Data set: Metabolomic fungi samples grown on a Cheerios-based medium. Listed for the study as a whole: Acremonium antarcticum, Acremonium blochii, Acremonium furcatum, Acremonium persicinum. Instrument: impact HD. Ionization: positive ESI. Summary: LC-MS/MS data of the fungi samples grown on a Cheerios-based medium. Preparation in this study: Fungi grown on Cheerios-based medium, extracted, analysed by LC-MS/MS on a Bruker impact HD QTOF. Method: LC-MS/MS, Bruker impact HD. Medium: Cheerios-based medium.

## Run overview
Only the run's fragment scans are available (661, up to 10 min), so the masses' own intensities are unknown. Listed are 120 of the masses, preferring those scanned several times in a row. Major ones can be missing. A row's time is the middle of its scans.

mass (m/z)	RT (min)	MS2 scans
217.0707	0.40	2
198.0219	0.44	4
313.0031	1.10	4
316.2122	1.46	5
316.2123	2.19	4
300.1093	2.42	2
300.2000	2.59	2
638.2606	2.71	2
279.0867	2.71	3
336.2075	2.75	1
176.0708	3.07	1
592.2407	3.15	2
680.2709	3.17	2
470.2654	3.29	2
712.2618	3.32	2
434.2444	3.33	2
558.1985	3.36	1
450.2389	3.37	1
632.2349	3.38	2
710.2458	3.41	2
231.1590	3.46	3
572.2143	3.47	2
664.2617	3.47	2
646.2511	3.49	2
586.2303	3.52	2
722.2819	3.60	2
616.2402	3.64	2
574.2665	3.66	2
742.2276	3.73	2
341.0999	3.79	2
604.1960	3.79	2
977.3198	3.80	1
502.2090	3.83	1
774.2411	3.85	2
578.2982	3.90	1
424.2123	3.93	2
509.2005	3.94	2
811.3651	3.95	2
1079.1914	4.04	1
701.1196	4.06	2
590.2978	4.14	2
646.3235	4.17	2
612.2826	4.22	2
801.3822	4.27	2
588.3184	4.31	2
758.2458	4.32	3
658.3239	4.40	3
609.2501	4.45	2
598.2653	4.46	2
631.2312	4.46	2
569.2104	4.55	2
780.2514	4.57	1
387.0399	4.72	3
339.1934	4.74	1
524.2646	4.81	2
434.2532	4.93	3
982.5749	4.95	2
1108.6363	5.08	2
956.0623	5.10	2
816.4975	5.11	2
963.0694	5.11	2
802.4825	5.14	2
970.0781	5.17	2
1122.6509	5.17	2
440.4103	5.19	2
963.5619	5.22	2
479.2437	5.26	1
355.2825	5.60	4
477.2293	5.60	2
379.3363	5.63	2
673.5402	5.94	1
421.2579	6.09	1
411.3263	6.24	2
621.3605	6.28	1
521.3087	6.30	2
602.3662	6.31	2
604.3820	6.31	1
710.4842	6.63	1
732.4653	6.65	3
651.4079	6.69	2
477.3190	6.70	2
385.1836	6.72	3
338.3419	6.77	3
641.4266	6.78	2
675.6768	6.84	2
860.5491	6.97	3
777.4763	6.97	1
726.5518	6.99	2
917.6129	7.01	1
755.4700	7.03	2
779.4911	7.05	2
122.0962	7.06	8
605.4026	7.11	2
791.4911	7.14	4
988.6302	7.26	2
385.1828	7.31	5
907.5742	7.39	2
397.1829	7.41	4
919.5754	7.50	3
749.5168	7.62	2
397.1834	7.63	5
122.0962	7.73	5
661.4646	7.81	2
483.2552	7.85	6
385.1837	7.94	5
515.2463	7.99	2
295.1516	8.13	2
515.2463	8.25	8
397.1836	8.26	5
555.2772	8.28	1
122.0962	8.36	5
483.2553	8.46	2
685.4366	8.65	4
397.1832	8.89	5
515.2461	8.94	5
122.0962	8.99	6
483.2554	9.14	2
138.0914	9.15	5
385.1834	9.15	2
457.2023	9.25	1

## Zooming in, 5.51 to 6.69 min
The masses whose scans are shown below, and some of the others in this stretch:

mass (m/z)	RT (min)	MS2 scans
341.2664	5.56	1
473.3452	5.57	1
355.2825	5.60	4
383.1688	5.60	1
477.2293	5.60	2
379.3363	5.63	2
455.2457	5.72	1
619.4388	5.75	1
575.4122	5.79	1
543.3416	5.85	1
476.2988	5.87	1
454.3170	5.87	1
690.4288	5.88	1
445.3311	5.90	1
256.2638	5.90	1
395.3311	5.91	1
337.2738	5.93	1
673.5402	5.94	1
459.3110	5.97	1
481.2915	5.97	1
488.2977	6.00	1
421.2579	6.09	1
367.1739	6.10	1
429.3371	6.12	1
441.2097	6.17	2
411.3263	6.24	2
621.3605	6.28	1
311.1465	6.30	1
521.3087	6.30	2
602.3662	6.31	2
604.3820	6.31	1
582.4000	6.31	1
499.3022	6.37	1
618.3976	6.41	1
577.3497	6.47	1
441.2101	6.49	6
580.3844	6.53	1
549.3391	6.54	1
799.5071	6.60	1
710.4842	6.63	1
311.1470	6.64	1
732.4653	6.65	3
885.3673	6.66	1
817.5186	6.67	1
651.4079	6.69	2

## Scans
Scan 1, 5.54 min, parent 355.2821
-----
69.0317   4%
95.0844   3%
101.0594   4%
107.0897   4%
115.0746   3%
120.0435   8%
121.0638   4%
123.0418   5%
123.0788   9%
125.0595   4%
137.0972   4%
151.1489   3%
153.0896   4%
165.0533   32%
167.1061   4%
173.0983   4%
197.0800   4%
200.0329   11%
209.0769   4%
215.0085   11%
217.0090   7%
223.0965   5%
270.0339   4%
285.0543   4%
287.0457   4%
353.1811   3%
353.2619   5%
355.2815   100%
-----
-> Tentative composition C21H39O4+. A better scan would help confirm this.

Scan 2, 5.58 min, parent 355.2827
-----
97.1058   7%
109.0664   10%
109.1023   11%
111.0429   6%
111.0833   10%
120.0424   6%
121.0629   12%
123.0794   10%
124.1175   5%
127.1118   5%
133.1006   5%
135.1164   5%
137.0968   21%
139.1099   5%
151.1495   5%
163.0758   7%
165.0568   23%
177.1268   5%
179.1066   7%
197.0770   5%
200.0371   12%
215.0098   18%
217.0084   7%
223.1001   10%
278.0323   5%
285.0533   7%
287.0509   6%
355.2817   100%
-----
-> Tentative composition C21H39O4+. A better scan would help confirm this.

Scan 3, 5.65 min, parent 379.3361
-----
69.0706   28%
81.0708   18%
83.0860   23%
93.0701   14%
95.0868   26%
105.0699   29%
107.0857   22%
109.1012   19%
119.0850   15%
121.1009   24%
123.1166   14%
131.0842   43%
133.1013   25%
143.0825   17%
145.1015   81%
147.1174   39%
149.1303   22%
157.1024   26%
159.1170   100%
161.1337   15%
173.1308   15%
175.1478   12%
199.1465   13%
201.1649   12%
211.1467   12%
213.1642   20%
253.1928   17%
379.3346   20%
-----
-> Ion formula C28H43+; adduct and structure open. Likely class: Steroids and steroid derivatives.
Peak formulas, by exact mass:
  379.3346 C28H43+ precursor
  213.1642 C16H21+
  211.1467 C16H19+
  201.1649 C15H21+
  175.1478 C13H19+
  161.1337 C12H17+
  159.1170 C12H15+
  157.1024 C12H13+
  147.1174 C11H15+
  145.1015 C11H13+
  133.1013 C10H13+
  123.1166 C9H15+
  121.1009 C9H13+
  119.0850 C9H11+
  109.1012 C8H13+
  107.0857 C8H11+
  105.0699 C8H9+
  95.0868 C7H11+
  93.0701 C7H9+
  83.0860 C6H11+
  81.0708 C6H9+
  69.0706 C5H9+

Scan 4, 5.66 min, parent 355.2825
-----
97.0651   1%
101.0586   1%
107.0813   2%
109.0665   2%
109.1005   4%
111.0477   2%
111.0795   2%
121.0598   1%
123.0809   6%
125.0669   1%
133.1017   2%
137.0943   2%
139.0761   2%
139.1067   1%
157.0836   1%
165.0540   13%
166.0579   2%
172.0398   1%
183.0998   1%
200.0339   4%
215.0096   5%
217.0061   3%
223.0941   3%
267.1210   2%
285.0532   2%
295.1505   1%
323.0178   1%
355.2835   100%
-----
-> Ion formula C21H39O4+; adduct and structure open. A better scan would help confirm this.

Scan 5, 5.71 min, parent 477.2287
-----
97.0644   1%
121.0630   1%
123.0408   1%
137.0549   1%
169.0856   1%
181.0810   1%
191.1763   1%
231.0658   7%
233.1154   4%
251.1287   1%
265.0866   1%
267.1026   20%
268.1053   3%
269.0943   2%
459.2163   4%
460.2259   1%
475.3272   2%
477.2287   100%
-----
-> Neutral losses: H2O to 459.2163.

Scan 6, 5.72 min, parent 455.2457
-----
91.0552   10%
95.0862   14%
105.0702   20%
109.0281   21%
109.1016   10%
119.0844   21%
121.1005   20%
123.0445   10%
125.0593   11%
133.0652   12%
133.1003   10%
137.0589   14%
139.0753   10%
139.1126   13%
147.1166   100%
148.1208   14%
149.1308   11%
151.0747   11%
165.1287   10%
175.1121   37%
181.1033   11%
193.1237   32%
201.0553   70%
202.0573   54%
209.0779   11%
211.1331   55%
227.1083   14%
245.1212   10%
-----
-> Fragments with one fitting formula: 165.1287 C11H17O+, 147.1166 C11H15+, 139.1126 C9H15O+, 109.1016 C8H13+, 105.0702 C8H9+, 95.0862 C7H11+, 91.0552 C7H7+.

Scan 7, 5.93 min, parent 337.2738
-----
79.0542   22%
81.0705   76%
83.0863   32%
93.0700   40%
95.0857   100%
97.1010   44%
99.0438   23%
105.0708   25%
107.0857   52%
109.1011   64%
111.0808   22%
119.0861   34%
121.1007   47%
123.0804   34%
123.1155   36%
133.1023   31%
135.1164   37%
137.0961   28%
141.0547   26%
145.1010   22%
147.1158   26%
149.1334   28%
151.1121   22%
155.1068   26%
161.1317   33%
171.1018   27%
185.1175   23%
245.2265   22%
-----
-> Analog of FA 20:2; mass difference +27.9949, +CO. 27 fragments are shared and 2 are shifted. That gives C21H36O3 ([M+H]+). Treat the relationship as a lead only.
Peak formulas, by exact mass:
  161.1317 C12H17+
  151.1121 C10H15O+
  149.1334 C11H17+
  147.1158 C11H15+
  137.0961 C9H13O+
  135.1164 C10H15+
  133.1023 C10H13+
  123.0804 C8H11O+
  121.1007 C9H13+
  119.0861 C9H11+
  111.0808 C7H11O+
  109.1011 C8H13+
  107.0857 C8H11+
  105.0708 C8H9+
  97.1010 C7H13+
  95.0857 C7H11+
  93.0700 C7H9+
  83.0863 C6H11+
  81.0705 C6H9+
  79.0542 C6H7+

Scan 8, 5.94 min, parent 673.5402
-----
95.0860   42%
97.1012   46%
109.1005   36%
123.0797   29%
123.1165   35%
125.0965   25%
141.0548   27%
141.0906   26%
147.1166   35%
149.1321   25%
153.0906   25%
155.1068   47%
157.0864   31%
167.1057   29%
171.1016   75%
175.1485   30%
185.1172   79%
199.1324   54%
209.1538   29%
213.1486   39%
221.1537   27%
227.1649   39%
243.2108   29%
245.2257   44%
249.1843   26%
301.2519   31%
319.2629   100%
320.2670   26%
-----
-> Elutes with scan 7, and together they fit one molecule, C21H36O3, as [M+H]+ there and [2M+H]+ here. So this ion is probably C42H73O6+.
Peak formulas, by exact mass:
  319.2629 C21H35O2+
  301.2519 C21H33O+
  249.1843 C16H25O2+
  245.2257 C18H29+
  243.2108 C18H27+
  227.1649 C13H23O3+
  221.1537 C14H21O2+
  213.1486 C12H21O3+
  209.1538 C13H21O2+
  199.1324 C11H19O3+
  185.1172 C10H17O3+
  175.1485 C13H19+
  171.1016 C9H15O3+
  167.1057 C10H15O2+
  157.0864 C8H13O3+
  155.1068 C9H15O2+
  153.0906 C9H13O2+
  149.1321 C11H17+
  147.1166 C11H15+
  141.0906 C8H13O2+
  141.0548 C7H9O3+
  125.0965 C8H13O+
  123.1165 C9H15+
  123.0797 C8H11O+
  109.1005 C8H13+
  97.1012 C7H13+
  95.0860 C7H11+

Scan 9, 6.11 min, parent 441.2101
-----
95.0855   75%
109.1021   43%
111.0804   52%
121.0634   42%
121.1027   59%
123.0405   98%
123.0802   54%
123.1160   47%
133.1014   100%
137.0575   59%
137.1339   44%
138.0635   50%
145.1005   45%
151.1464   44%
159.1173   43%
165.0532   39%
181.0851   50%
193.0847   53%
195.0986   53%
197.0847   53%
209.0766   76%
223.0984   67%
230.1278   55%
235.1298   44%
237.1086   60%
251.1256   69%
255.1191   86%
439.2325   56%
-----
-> Likely formula C20H34O9 ([M+Na]+, ion C20H34NaO9+). A better scan would help confirm this.
Peak formulas, by exact mass:
  255.1191 C11H20NaO5+
  251.1256 C12H20NaO4+
  237.1086 C11H18NaO4+
  235.1298 C12H20NaO3+
  223.0984 C12H15O4+
  195.0986 C9H16NaO3+
  181.0851 C10H13O3+
  165.0532 C7H10NaO3+
  159.1173 C12H15+
  145.1005 C11H13+
  137.1339 C10H17+
  137.0575 C6H10NaO2+
  133.1014 C10H13+
  123.1160 C9H15+
  123.0802 C8H11O+
  121.0634 C6H10NaO+
  111.0804 C7H11O+
  109.1021 C8H13+
  95.0855 C7H11+

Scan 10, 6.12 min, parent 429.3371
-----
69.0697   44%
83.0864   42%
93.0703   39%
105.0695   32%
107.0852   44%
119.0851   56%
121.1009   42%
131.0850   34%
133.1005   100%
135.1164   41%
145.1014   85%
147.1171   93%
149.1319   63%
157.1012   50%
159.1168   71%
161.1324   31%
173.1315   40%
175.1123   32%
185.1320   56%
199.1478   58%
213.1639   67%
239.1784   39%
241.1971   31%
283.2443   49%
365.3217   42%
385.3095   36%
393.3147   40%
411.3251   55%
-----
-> Likely formula C28H44O3 ([M+H]+, ion C28H45O3+). Likely class: Steroids and steroid derivatives.
Peak formulas, by exact mass:
  411.3251 C28H43O2+ (loss of H2O)
  393.3147 C28H41O+ (loss of 2 H2O)
  385.3095 C26H41O2+ (loss of C2H4O)
  365.3217 C27H41+ (loss of CH2O2 + H2O)
  283.2443 C21H31+
  241.1971 C18H25+
  239.1784 C18H23+
  213.1639 C16H21+
  199.1478 C15H19+
  185.1320 C14H17+
  175.1123 C12H15O+
  173.1315 C13H17+
  161.1324 C12H17+
  159.1168 C12H15+
  157.1012 C12H13+
  149.1319 C11H17+
  147.1171 C11H15+
  145.1014 C11H13+
  135.1164 C10H15+
  133.1005 C10H13+
  131.0850 C10H11+
  121.1009 C9H13+
  119.0851 C9H11+
  107.0852 C8H11+
  105.0695 C8H9+
  93.0703 C7H9+
  83.0864 C6H11+
  69.0697 C5H9+

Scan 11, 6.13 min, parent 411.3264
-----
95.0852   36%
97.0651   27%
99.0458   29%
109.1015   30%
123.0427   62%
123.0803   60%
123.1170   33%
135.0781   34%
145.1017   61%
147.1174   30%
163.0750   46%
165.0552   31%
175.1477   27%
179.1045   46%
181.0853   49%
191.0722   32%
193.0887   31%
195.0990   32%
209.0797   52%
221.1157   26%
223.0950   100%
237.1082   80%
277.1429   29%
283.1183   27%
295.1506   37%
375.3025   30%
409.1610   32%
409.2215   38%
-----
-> Tentative composition C28H43O2+. A better scan would help confirm this. Some main peaks are unassigned, so the spectrum may be mixed.

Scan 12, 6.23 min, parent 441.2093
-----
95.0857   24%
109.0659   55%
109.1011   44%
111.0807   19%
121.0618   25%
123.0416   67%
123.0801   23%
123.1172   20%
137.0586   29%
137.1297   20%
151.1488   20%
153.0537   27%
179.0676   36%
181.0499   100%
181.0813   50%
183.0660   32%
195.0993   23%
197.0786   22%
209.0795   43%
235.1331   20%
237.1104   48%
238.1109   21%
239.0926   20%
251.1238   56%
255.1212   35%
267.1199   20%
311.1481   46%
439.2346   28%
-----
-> Tentative composition C20H34NaO9+.
Peak formulas, by exact mass:
  267.1199 C12H20NaO5+
  251.1238 C12H20NaO4+
  239.0926 C12H15O5+
  235.1331 C14H19O3+
  197.0786 C8H14NaO4+
  195.0993 C9H16NaO3+
  183.0660 C9H11O4+
  181.0499 C9H9O4+
  179.0676 C8H12NaO3+
  153.0537 C8H9O3+
  151.1488 C11H19+
  123.1172 C9H15+
  123.0801 C8H11O+
  121.0618 C6H10NaO+
  111.0807 C7H11O+
  109.1011 C8H13+
  109.0659 C7H9O+
  95.0857 C7H11+

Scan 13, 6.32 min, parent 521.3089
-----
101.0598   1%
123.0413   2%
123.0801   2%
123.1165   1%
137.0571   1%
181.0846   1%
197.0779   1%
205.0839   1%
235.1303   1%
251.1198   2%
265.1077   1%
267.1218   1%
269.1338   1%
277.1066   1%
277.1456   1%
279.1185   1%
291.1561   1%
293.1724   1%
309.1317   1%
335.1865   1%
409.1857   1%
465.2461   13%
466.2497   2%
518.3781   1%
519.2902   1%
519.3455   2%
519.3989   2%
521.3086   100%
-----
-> Likely formula C27H46O8 ([M+Na]+, ion C27H46NaO8+). A better scan would help confirm this.
Peak formulas, by exact mass:
  521.3086 C27H46NaO8+ precursor
  465.2461 C23H38NaO8+ (loss of C4H8)
  409.1857 C19H30NaO8+
  335.1865 C19H27O5+
  293.1724 C15H26NaO4+
  291.1561 C15H24NaO4+
  277.1456 C16H21O4+
  269.1338 C21H17+
  265.1077 C14H17O5+
  235.1303 C12H20NaO3+
  205.0839 C10H14NaO3+
  197.0779 C8H14NaO4+
  137.0571 C6H10NaO2+
  123.1165 C9H15+
  123.0801 C8H11O+
  101.0598 C5H9O2+

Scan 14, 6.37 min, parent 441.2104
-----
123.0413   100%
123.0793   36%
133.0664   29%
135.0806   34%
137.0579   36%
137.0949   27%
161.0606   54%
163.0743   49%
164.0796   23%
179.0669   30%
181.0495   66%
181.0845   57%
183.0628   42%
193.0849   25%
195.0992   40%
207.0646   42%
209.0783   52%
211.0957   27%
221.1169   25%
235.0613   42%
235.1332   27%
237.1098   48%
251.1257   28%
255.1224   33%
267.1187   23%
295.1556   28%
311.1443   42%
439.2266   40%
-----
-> Likely formula C20H34O9 ([M+Na]+, ion C20H34NaO9+). A better scan would help confirm this.
Peak formulas, by exact mass:
  311.1443 C14H24NaO6+
  295.1556 C16H23O5+
  267.1187 C12H20NaO5+
  251.1257 C12H20NaO4+
  237.1098 C11H18NaO4+
  235.1332 C14H19O3+
  235.0613 C12H11O5+
  221.1169 C13H17O3+
  209.0783 C9H14NaO4+
  195.0992 C9H16NaO3+
  183.0628 C7H12NaO4+
  181.0845 C8H14NaO3+
  181.0495 C9H9O4+
  179.0669 C8H12NaO3+
  161.0606 C10H9O2+
  137.0579 C6H10NaO2+
  135.0806 C9H11O+

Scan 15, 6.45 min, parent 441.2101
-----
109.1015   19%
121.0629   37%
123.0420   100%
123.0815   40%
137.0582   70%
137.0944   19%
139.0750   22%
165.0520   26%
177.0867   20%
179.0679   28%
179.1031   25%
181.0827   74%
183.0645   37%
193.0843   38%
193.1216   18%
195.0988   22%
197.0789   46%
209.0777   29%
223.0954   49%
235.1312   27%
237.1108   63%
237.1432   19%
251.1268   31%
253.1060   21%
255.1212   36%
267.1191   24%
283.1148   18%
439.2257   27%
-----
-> Likely formula C20H34O9 ([M+Na]+, ion C20H34NaO9+). A better scan would help confirm this.
Peak formulas, by exact mass:
  283.1148 C12H20NaO6+
  267.1191 C12H20NaO5+
  209.0777 C9H14NaO4+
  197.0789 C8H14NaO4+
  195.0988 C9H16NaO3+
  193.0843 C9H14NaO3+
  183.0645 C9H11O4+
  181.0827 C8H14NaO3+
  179.1031 C9H16NaO2+
  179.0679 C8H12NaO3+
  165.0520 C7H10NaO3+
  139.0750 C8H11O2+
  137.0944 C7H14NaO+
  137.0582 C6H10NaO2+
  123.0815 C8H11O+
  121.0629 C6H10NaO+
  109.1015 C8H13+

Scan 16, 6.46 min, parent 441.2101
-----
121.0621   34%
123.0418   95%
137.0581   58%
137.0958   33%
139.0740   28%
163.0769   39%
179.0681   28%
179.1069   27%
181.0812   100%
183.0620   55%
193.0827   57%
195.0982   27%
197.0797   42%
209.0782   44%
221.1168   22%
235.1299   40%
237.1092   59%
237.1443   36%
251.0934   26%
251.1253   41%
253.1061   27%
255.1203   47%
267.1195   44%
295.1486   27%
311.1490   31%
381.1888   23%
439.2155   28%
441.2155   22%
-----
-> Likely formula C20H34O9 ([M+Na]+, ion C20H34NaO9+). A better scan would help confirm this.
Peak formulas, by exact mass:
  381.1888 C18H30NaO7+ (loss of C2H4O2)
  267.1195 C12H20NaO5+
  255.1203 C11H20NaO5+
  251.1253 C12H20NaO4+
  237.1443 C12H22NaO3+
  237.1092 C11H18NaO4+
  235.1299 C12H20NaO3+
  209.0782 C9H14NaO4+
  195.0982 C9H16NaO3+
  193.0827 C9H14NaO3+
  183.0620 C7H12NaO4+
  179.1069 C11H15O2+
  179.0681 C8H12NaO3+
  139.0740 C6H12NaO2+
  137.0958 C9H13O+
  137.0581 C6H10NaO2+
  121.0621 C6H10NaO+

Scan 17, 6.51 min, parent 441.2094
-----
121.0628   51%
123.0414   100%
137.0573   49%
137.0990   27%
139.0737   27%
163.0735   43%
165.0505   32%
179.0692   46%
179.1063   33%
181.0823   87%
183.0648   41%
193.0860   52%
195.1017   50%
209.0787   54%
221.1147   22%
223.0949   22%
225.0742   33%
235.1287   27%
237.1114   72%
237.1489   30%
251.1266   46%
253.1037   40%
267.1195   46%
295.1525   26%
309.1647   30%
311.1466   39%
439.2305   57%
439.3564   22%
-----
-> Likely formula C20H34O9 ([M+Na]+, ion C20H34NaO9+). A better scan would help confirm this.
Peak formulas, by exact mass:
  295.1525 C14H24NaO5+
  267.1195 C12H20NaO5+
  253.1037 C11H18NaO5+
  237.1489 C14H21O3+
  235.1287 C12H20NaO3+
  221.1147 C11H18NaO3+
  209.0787 C9H14NaO4+
  195.1017 C11H15O3+
  193.0860 C11H13O3+
  183.0648 C9H11O4+
  181.0823 C8H14NaO3+
  179.1063 C11H15O2+
  163.0735 C8H12NaO2+
  139.0737 C6H12NaO2+
  137.0573 C6H10NaO2+
  121.0628 C6H10NaO+

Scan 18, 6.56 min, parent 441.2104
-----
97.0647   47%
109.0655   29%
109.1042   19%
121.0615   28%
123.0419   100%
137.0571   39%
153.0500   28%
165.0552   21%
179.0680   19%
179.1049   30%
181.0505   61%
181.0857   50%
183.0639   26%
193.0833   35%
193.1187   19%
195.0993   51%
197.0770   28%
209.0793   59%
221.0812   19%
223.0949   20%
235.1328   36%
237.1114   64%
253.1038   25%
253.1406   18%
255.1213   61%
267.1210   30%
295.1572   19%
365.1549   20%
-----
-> Likely formula C20H34O9 ([M+Na]+, ion C20H34NaO9+). A better scan would help confirm this.
Peak formulas, by exact mass:
  365.1549 C17H26NaO7+ (loss of C3H8O2)
  253.1406 C12H22NaO4+
  253.1038 C11H18NaO5+
  235.1328 C14H19O3+
  221.0812 C12H13O4+
  197.0770 C8H14NaO4+
  195.0993 C9H16NaO3+
  193.1187 C10H18NaO2+
  193.0833 C9H14NaO3+
  181.0857 C10H13O3+
  181.0505 C9H9O4+
  179.1049 C9H16NaO2+
  179.0680 C8H12NaO3+
  165.0552 C9H9O3+
  137.0571 C6H10NaO2+
  121.0615 C6H10NaO+
  109.0655 C7H9O+
  97.0647 C6H9O+

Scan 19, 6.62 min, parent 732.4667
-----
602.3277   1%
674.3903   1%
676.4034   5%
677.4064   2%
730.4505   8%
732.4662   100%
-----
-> Neutral losses: C4H8 to 676.4034. Formula candidates: C39H67NNaO10+, score 0.22.

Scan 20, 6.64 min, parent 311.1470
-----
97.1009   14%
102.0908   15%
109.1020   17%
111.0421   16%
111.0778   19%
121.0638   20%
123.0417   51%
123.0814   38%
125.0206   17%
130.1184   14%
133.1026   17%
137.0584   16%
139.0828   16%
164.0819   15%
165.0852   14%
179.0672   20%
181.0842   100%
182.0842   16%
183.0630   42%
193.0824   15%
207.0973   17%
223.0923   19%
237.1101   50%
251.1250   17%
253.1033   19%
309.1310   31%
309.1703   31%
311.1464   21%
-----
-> Tentative composition C16H23O6+. A better scan would help confirm this. Some main peaks are unassigned, so the spectrum may be mixed.

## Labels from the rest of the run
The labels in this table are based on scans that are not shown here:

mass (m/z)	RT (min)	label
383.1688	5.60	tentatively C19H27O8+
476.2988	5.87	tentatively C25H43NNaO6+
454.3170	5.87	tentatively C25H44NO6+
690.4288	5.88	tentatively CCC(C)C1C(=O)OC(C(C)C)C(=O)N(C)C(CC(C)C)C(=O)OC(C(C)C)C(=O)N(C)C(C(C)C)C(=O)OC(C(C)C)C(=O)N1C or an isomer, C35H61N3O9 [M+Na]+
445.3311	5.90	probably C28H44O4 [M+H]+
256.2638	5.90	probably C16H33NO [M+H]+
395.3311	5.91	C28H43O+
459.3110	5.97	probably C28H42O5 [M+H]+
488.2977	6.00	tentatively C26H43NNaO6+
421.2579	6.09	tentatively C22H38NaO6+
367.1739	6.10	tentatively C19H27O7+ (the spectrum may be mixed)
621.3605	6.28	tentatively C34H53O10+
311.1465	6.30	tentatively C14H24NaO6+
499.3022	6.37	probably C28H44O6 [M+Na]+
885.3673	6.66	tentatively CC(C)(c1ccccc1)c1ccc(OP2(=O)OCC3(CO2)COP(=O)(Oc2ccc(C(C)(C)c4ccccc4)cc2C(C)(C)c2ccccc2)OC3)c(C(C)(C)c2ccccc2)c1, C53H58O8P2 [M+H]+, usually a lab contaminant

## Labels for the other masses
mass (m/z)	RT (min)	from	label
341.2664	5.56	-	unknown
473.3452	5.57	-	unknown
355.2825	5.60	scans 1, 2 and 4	tentatively C21H39O4+
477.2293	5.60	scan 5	unknown
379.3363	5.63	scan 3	C28H43+
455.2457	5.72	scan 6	unknown
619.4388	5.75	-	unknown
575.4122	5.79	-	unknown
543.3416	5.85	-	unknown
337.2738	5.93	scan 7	probably C21H36O3 [M+H]+
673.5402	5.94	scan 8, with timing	probably [2M+H]+ of the molecule that gives 337.2738 (C21H36O3)
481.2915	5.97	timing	probably [M+Na]+ of the molecule that gives 459.3110 (C28H42O5)
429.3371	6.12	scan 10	probably C28H44O3 [M+H]+
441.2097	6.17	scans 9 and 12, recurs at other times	probably C20H34O9 [M+Na]+ (perhaps background, or a peak's tail)
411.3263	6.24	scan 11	tentatively C28H43O2+ (the spectrum may be mixed)
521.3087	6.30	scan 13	probably C27H46O8 [M+Na]+
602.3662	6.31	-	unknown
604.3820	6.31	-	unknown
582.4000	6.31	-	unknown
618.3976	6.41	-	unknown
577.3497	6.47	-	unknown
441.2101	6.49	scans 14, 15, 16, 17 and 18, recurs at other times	probably C20H34O9 [M+Na]+ (perhaps background, or a peak's tail)
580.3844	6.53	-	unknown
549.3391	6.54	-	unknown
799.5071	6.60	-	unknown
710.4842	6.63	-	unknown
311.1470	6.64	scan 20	tentatively C16H23O6+ (the spectrum may be mixed)
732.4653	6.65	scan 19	unknown
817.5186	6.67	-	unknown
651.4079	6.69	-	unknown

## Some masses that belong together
- At 5.93 min, 2 masses probably come from one molecule, C21H36O3: 337.2738 [M+H]+ and 673.5402 [2M+H]+.
- At 5.97 min, 2 masses probably come from one molecule, C28H42O5: 459.3110 [M+H]+ and 481.2915 [M+Na]+.